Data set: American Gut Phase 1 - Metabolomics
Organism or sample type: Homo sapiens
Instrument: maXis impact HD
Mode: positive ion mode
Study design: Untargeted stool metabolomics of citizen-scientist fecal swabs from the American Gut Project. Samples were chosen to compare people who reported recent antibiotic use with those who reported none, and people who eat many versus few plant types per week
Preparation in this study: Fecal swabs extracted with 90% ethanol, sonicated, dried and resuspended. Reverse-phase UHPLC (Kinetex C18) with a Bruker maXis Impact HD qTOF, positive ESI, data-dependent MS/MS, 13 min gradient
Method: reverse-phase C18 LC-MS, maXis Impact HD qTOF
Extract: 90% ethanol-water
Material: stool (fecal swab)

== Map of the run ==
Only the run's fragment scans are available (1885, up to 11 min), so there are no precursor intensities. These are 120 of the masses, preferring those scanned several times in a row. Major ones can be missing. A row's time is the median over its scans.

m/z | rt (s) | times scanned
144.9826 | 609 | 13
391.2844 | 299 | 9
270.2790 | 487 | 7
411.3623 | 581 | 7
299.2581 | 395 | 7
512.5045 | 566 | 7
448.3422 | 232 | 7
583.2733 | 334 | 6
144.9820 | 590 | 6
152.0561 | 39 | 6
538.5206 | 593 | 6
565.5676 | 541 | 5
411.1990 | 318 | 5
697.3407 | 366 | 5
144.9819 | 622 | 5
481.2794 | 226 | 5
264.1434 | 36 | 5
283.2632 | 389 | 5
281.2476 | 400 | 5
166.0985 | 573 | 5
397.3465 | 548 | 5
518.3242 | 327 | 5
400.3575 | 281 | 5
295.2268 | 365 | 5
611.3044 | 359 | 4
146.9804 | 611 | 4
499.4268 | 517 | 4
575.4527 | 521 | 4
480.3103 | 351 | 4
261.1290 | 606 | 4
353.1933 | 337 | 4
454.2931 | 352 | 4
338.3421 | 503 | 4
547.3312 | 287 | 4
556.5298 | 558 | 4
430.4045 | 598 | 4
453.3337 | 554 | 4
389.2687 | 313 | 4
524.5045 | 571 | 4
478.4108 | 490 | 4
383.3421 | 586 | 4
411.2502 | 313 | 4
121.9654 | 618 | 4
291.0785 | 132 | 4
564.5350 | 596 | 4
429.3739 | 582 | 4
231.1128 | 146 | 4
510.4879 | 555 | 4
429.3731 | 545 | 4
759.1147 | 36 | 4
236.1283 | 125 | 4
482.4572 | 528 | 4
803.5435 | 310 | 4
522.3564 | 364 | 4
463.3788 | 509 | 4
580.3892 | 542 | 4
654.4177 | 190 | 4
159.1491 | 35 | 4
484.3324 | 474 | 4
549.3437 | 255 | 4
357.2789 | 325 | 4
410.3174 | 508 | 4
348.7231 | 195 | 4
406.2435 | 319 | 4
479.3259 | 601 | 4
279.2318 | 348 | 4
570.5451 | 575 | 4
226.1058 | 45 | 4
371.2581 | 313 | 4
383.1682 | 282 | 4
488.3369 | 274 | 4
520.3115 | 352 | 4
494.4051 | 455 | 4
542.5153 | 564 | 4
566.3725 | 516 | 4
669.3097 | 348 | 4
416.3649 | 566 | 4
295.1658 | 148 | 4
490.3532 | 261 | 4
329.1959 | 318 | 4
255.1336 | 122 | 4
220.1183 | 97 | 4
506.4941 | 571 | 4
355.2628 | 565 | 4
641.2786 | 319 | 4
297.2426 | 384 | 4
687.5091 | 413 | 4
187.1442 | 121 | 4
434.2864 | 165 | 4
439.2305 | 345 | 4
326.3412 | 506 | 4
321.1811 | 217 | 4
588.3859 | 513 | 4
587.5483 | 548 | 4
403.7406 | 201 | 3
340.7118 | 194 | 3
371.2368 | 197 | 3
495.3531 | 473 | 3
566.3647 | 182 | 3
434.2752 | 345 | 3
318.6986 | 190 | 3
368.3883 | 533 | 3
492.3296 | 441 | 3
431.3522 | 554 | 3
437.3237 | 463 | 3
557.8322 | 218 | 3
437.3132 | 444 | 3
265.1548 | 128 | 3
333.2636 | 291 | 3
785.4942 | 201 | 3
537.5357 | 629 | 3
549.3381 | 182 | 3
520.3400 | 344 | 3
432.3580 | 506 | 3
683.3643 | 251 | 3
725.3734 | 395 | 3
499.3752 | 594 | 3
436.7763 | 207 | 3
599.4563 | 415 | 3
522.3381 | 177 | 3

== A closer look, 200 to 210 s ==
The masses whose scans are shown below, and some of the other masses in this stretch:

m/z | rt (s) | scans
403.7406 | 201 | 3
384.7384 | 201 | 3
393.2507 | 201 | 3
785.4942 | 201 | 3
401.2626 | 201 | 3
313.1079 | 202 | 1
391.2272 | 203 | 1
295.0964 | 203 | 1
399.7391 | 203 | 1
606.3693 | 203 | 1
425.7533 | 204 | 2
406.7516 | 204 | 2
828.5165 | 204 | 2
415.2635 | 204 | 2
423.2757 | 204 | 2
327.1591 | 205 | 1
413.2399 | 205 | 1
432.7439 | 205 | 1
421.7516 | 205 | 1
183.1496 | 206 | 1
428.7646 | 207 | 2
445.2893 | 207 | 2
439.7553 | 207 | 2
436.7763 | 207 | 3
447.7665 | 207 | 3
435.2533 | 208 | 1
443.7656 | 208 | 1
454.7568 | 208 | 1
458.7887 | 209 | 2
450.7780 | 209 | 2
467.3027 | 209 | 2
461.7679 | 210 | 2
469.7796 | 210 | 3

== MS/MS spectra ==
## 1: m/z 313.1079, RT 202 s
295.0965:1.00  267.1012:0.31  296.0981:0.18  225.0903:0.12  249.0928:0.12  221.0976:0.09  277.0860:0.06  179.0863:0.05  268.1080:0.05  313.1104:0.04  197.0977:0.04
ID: Best ion formula, uncertain: C18H17O5+. A better scan would help confirm this. Confidence 0.86.
Annotated peaks: 179.0863 = C14H11+; 225.0903 = C15H13O2+; 267.1012 = C17H15O3+; 277.0860 = C18H13O3+; 295.0965 = C18H15O4+; 313.1104 = C18H17O5+ (precursor)

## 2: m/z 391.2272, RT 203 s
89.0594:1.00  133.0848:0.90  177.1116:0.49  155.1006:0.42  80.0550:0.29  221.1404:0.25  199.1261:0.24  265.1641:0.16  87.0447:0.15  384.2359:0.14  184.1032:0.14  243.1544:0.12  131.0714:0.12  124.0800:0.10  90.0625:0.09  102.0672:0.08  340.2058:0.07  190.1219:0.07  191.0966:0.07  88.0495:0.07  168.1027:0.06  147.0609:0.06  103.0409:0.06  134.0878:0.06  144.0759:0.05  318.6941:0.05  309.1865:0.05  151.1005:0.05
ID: Likely magnesium adduct ion: MgC14H36N2O7Na+. Confidence 0.58.

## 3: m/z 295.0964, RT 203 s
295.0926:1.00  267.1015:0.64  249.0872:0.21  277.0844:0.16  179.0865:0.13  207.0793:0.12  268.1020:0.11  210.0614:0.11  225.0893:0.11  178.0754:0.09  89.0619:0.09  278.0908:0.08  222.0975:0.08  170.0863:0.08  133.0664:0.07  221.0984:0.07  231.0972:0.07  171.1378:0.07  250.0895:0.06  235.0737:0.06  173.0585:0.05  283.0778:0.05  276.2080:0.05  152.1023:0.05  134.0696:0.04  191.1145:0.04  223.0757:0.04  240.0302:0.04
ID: Losses from the precursor: H2O to 277.0844, CO to 267.1015. No confident formula. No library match.

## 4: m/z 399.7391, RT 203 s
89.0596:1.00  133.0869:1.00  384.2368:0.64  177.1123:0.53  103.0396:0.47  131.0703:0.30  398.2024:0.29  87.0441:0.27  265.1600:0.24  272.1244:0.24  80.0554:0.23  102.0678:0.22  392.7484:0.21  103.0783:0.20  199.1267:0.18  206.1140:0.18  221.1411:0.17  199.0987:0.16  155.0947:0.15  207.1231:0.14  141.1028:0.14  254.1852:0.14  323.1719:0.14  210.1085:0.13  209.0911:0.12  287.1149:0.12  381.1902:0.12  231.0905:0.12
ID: By mass alone: 131.0703 C6H11O3+, 89.0596 C4H9O2+, 87.0441 C4H7O2+. Often a marker: 89.0596 (polyethylene glycol unit); isomers are possible. No confident formula. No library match.

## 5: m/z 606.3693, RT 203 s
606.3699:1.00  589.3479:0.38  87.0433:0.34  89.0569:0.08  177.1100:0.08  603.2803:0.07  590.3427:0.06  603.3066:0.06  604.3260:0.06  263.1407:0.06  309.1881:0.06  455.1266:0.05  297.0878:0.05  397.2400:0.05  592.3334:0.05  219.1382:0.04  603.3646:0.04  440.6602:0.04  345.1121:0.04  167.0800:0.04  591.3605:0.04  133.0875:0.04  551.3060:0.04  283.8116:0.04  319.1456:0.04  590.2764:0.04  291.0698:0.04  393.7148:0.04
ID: Best ion formula, uncertain: C26H56NO14+. A better scan would help confirm this.

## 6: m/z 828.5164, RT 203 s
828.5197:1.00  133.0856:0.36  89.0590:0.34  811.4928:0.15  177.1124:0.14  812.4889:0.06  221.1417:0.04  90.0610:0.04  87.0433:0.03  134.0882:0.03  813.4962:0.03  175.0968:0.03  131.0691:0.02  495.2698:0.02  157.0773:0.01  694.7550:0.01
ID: Tentatively OCCOCCOCCOCCOCCOCCOCCOCCOCCOCCOCCOCCOCCOCCOCCOCCOCCOCCO (C36H74O19, [M+NH4]+). Confidence 0.63.
Annotated peaks: 87.0433 = C4H7O2+; 89.0590 = C4H9O2+; 133.0856 = C6H13O3+; 175.0968 = C8H15O4+; 177.1124 = C8H17O4+; 221.1417 = C13H19NO2+•; 828.5197 = C36H78NO19+ (precursor)
Structure candidates for C36H74O19 [M+NH4]+, most likely first: OCCOCCOCCOCCOCCOCCOCCOCCOCCOCCOCCOCCOCCOCCOCCOCCOCCOCCO (0.63); something else (0.37)

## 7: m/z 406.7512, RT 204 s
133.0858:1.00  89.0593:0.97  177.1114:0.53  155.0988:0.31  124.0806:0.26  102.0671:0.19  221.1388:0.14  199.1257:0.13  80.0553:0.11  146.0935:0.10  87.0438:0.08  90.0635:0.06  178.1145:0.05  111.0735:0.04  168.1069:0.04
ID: By mass alone: 133.0858 C6H13O3+, 89.0593 C4H9O2+, 87.0438 C4H7O2+. Often a marker: 133.0858 (polyethylene glycol unit), 89.0593 (polyethylene glycol unit); isomers are possible. No confident formula. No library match.

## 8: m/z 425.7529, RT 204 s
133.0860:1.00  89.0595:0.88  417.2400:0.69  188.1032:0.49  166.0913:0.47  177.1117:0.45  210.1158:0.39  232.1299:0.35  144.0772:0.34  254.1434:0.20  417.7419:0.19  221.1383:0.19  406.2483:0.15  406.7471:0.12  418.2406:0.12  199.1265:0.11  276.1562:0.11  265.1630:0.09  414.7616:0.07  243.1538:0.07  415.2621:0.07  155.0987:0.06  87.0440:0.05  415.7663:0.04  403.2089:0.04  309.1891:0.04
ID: By mass alone: 133.0860 C6H13O3+, 89.0595 C4H9O2+. Often a marker: 133.0860 (polyethylene glycol unit), 89.0595 (polyethylene glycol unit); isomers are possible. No confident formula. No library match.

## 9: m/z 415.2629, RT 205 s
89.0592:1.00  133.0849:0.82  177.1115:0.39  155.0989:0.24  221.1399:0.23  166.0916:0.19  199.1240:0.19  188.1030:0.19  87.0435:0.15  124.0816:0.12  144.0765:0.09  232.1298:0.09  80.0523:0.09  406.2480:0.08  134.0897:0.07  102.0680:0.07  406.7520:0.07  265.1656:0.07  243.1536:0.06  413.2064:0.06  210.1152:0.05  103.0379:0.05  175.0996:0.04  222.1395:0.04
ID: By mass alone: 144.0765 C5H10N3O2+, 89.0592 C4H9O2+, 87.0435 C4H7O2+. Often a marker: 89.0592 (polyethylene glycol unit); isomers are possible. No confident formula. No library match.

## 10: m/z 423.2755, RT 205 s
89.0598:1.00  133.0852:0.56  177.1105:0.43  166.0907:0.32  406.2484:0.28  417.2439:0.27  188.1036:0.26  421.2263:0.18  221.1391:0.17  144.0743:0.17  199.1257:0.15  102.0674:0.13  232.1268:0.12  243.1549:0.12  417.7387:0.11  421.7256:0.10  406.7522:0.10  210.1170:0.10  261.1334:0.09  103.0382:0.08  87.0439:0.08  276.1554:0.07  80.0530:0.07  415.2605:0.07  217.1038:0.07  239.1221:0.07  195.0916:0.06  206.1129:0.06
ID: Best ion formula, uncertain: C24H39O6+. A better scan would help confirm this.

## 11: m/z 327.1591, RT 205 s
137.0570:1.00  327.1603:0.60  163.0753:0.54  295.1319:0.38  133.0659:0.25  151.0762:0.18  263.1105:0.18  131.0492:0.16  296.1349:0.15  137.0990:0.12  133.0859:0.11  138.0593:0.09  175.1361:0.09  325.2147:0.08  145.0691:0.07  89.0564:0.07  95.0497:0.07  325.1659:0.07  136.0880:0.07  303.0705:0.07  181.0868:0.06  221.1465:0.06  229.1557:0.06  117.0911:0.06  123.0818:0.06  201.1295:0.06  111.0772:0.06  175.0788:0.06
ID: The ion is C20H23O4+.

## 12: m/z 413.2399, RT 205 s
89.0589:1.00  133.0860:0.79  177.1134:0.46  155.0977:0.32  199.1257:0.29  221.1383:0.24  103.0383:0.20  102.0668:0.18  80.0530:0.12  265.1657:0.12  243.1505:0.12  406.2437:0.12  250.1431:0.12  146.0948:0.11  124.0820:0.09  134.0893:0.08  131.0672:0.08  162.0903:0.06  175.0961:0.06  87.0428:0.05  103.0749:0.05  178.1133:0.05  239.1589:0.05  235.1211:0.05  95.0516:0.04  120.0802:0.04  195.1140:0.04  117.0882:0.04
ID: Likely magnesium adduct ion: MgC15H39N3O6S+. Confidence 0.61.

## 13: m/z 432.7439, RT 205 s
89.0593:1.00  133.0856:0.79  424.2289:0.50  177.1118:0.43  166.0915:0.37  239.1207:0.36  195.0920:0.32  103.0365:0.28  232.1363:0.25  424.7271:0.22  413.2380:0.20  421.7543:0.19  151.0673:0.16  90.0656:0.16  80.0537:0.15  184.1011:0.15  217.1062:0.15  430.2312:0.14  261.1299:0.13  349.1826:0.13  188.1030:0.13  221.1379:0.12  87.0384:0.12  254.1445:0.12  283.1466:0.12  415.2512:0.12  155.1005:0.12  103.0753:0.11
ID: By mass alone: 133.0856 C6H13O3+, 103.0753 C5H11O2+, 89.0593 C4H9O2+. Often a marker: 133.0856 (polyethylene glycol unit), 89.0593 (polyethylene glycol unit); isomers are possible. No confident formula. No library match.

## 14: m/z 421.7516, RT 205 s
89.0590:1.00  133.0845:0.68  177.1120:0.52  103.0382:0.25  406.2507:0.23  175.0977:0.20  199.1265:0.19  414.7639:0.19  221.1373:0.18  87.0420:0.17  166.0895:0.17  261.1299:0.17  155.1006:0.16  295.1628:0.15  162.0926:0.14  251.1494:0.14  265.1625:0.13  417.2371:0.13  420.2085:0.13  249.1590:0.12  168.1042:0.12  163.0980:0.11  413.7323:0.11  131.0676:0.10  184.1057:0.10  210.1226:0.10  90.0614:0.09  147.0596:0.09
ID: By mass alone: 103.0382 C4H7O3+, 89.0590 C4H9O2+. Often a marker: 89.0590 (polyethylene glycol unit); isomers are possible. No confident formula. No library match.

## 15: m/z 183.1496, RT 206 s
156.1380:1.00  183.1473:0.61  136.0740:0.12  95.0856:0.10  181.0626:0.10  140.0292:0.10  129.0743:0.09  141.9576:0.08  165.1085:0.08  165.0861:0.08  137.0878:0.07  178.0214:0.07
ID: Losses from the precursor: HCN to 156.1380. By mass alone: 156.1380 C9H18NO+, 95.0856 C7H11+. Formula candidates: C10H19N2O+, score 0.14. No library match.

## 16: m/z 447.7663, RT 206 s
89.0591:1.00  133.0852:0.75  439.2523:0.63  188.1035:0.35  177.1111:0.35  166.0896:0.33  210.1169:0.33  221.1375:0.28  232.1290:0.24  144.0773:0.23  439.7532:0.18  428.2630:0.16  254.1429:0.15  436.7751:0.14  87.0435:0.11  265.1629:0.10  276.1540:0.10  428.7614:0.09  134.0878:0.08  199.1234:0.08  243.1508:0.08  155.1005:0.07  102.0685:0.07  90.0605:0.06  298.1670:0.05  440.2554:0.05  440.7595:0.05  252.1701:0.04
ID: By mass alone: 89.0591 C4H9O2+, 87.0435 C4H7O2+. Often a marker: 89.0591 (polyethylene glycol unit); isomers are possible. No confident formula. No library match.

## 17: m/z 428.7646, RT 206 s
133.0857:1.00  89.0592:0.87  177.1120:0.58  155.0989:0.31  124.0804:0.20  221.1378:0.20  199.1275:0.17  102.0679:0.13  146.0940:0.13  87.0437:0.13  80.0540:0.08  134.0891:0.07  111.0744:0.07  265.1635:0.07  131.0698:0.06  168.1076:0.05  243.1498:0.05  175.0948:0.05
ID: By mass alone: 133.0857 C6H13O3+, 131.0698 C6H11O3+, 89.0592 C4H9O2+, 87.0437 C4H7O2+. Often a marker: 133.0857 (polyethylene glycol unit), 89.0592 (polyethylene glycol unit); isomers are possible. No confident formula. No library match.

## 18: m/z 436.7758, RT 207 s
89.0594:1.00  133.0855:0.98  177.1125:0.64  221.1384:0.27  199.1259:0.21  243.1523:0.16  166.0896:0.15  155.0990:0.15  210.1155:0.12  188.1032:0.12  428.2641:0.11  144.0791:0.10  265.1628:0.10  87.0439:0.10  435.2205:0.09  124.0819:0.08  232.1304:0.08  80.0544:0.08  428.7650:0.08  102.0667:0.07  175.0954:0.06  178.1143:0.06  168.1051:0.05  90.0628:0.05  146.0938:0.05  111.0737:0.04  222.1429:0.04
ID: By mass alone: 133.0855 C6H13O3+, 89.0594 C4H9O2+, 87.0439 C4H7O2+. Often a marker: 133.0855 (polyethylene glycol unit), 89.0594 (polyethylene glycol unit); isomers are possible. No confident formula. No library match.

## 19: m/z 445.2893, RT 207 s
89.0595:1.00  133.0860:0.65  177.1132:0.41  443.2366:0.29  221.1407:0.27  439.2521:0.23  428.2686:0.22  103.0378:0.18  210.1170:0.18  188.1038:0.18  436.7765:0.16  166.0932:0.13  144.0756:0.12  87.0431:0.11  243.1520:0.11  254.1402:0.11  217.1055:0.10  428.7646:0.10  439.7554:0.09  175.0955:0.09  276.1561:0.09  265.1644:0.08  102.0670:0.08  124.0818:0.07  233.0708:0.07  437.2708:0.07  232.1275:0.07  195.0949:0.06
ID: By mass alone: 133.0860 C6H13O3+, 89.0595 C4H9O2+. Often a marker: 133.0860 (polyethylene glycol unit), 89.0595 (polyethylene glycol unit); isomers are possible. No confident formula. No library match.

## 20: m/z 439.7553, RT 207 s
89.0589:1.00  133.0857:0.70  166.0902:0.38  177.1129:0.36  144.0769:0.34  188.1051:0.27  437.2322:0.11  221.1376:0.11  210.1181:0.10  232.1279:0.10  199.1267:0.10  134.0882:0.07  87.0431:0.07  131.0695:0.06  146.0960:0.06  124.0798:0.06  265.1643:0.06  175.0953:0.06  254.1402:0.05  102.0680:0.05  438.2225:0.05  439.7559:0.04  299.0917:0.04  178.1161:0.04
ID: By mass alone: 146.0960 C10H12N+, 144.0769 C5H10N3O2+, 133.0857 C6H13O3+. Often a marker: 133.0857 (polyethylene glycol unit); isomers are possible. No confident formula. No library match.

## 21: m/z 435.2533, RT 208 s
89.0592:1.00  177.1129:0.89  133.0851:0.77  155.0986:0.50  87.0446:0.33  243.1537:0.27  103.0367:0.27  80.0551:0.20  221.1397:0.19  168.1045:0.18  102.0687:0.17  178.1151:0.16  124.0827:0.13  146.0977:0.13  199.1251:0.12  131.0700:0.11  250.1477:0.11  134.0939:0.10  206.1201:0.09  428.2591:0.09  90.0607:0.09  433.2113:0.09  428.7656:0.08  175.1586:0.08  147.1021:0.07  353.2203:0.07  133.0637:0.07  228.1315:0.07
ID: By mass alone: 131.0700 C6H11O3+, 89.0592 C4H9O2+, 87.0446 C4H7O2+. Often a marker: 89.0592 (polyethylene glycol unit); isomers are possible. No confident formula. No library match.

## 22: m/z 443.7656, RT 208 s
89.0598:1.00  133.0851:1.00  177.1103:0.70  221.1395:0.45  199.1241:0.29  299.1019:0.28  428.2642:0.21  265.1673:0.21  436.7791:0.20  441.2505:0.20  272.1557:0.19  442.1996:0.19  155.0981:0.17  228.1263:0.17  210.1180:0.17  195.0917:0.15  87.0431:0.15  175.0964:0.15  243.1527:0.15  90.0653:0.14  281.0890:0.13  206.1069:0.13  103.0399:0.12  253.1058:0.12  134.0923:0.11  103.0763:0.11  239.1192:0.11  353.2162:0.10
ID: By mass alone: 89.0598 C4H9O2+. Often a marker: 89.0598 (polyethylene glycol unit); isomers are possible. No confident formula. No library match.

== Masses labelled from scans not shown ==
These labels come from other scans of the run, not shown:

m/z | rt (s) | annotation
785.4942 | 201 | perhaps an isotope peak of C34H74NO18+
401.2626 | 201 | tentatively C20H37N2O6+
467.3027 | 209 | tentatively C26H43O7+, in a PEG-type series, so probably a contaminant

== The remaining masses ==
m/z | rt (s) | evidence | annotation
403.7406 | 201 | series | probably a PEG-type polymer or detergent, one of a series with steps of C2H4O
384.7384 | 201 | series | probably a PEG-type polymer or detergent, one of a series with steps of C2H4O
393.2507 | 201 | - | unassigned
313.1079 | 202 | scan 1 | tentatively C18H17O5+
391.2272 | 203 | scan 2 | probably a magnesium adduct ion, in a PEG-type series, so probably a contaminant
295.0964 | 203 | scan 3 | unassigned
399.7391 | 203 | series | probably a PEG-type polymer or detergent, one of a series with steps of C2H4O
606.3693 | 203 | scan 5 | tentatively C26H56NO14+
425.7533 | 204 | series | probably a PEG-type polymer or detergent, one of a series with steps of C2H4O
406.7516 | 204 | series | probably a PEG-type polymer or detergent, one of a series with steps of C2H4O
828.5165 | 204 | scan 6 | tentatively OCCOCCOCCOCCOCCOCCOCCOCCOCCOCCOCCOCCOCCOCCOCCOCCOCCOCCO, C36H74O19 [M+NH4]+, usually a lab contaminant
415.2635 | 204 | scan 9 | unassigned
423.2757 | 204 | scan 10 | tentatively C24H39O6+, in a PEG-type series, so probably a contaminant
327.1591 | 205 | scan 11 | probably C20H23O4+
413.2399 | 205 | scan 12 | probably a magnesium adduct ion, in a PEG-type series, so probably a contaminant
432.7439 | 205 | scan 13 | unassigned
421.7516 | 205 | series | probably a PEG-type polymer or detergent, one of a series with steps of C2H4O
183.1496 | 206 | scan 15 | unassigned
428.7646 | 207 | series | probably a PEG-type polymer or detergent, one of a series with steps of C2H4O
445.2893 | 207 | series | probably a PEG-type polymer or detergent, one of a series with steps of C2H4O
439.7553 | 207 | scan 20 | unassigned
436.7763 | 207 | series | probably a PEG-type polymer or detergent, one of a series with steps of C2H4O
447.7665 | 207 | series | probably a PEG-type polymer or detergent, one of a series with steps of C2H4O
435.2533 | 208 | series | probably a PEG-type polymer or detergent, one of a series with steps of C2H4O
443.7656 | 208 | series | probably a PEG-type polymer or detergent, one of a series with steps of C2H4O
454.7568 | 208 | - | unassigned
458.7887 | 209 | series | probably a PEG-type polymer or detergent, one of a series with steps of C2H4O
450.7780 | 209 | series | probably a PEG-type polymer or detergent, one of a series with steps of C2H4O
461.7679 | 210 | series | probably a PEG-type polymer or detergent, one of a series with steps of C2H4O
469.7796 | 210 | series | probably a PEG-type polymer or detergent, one of a series with steps of C2H4O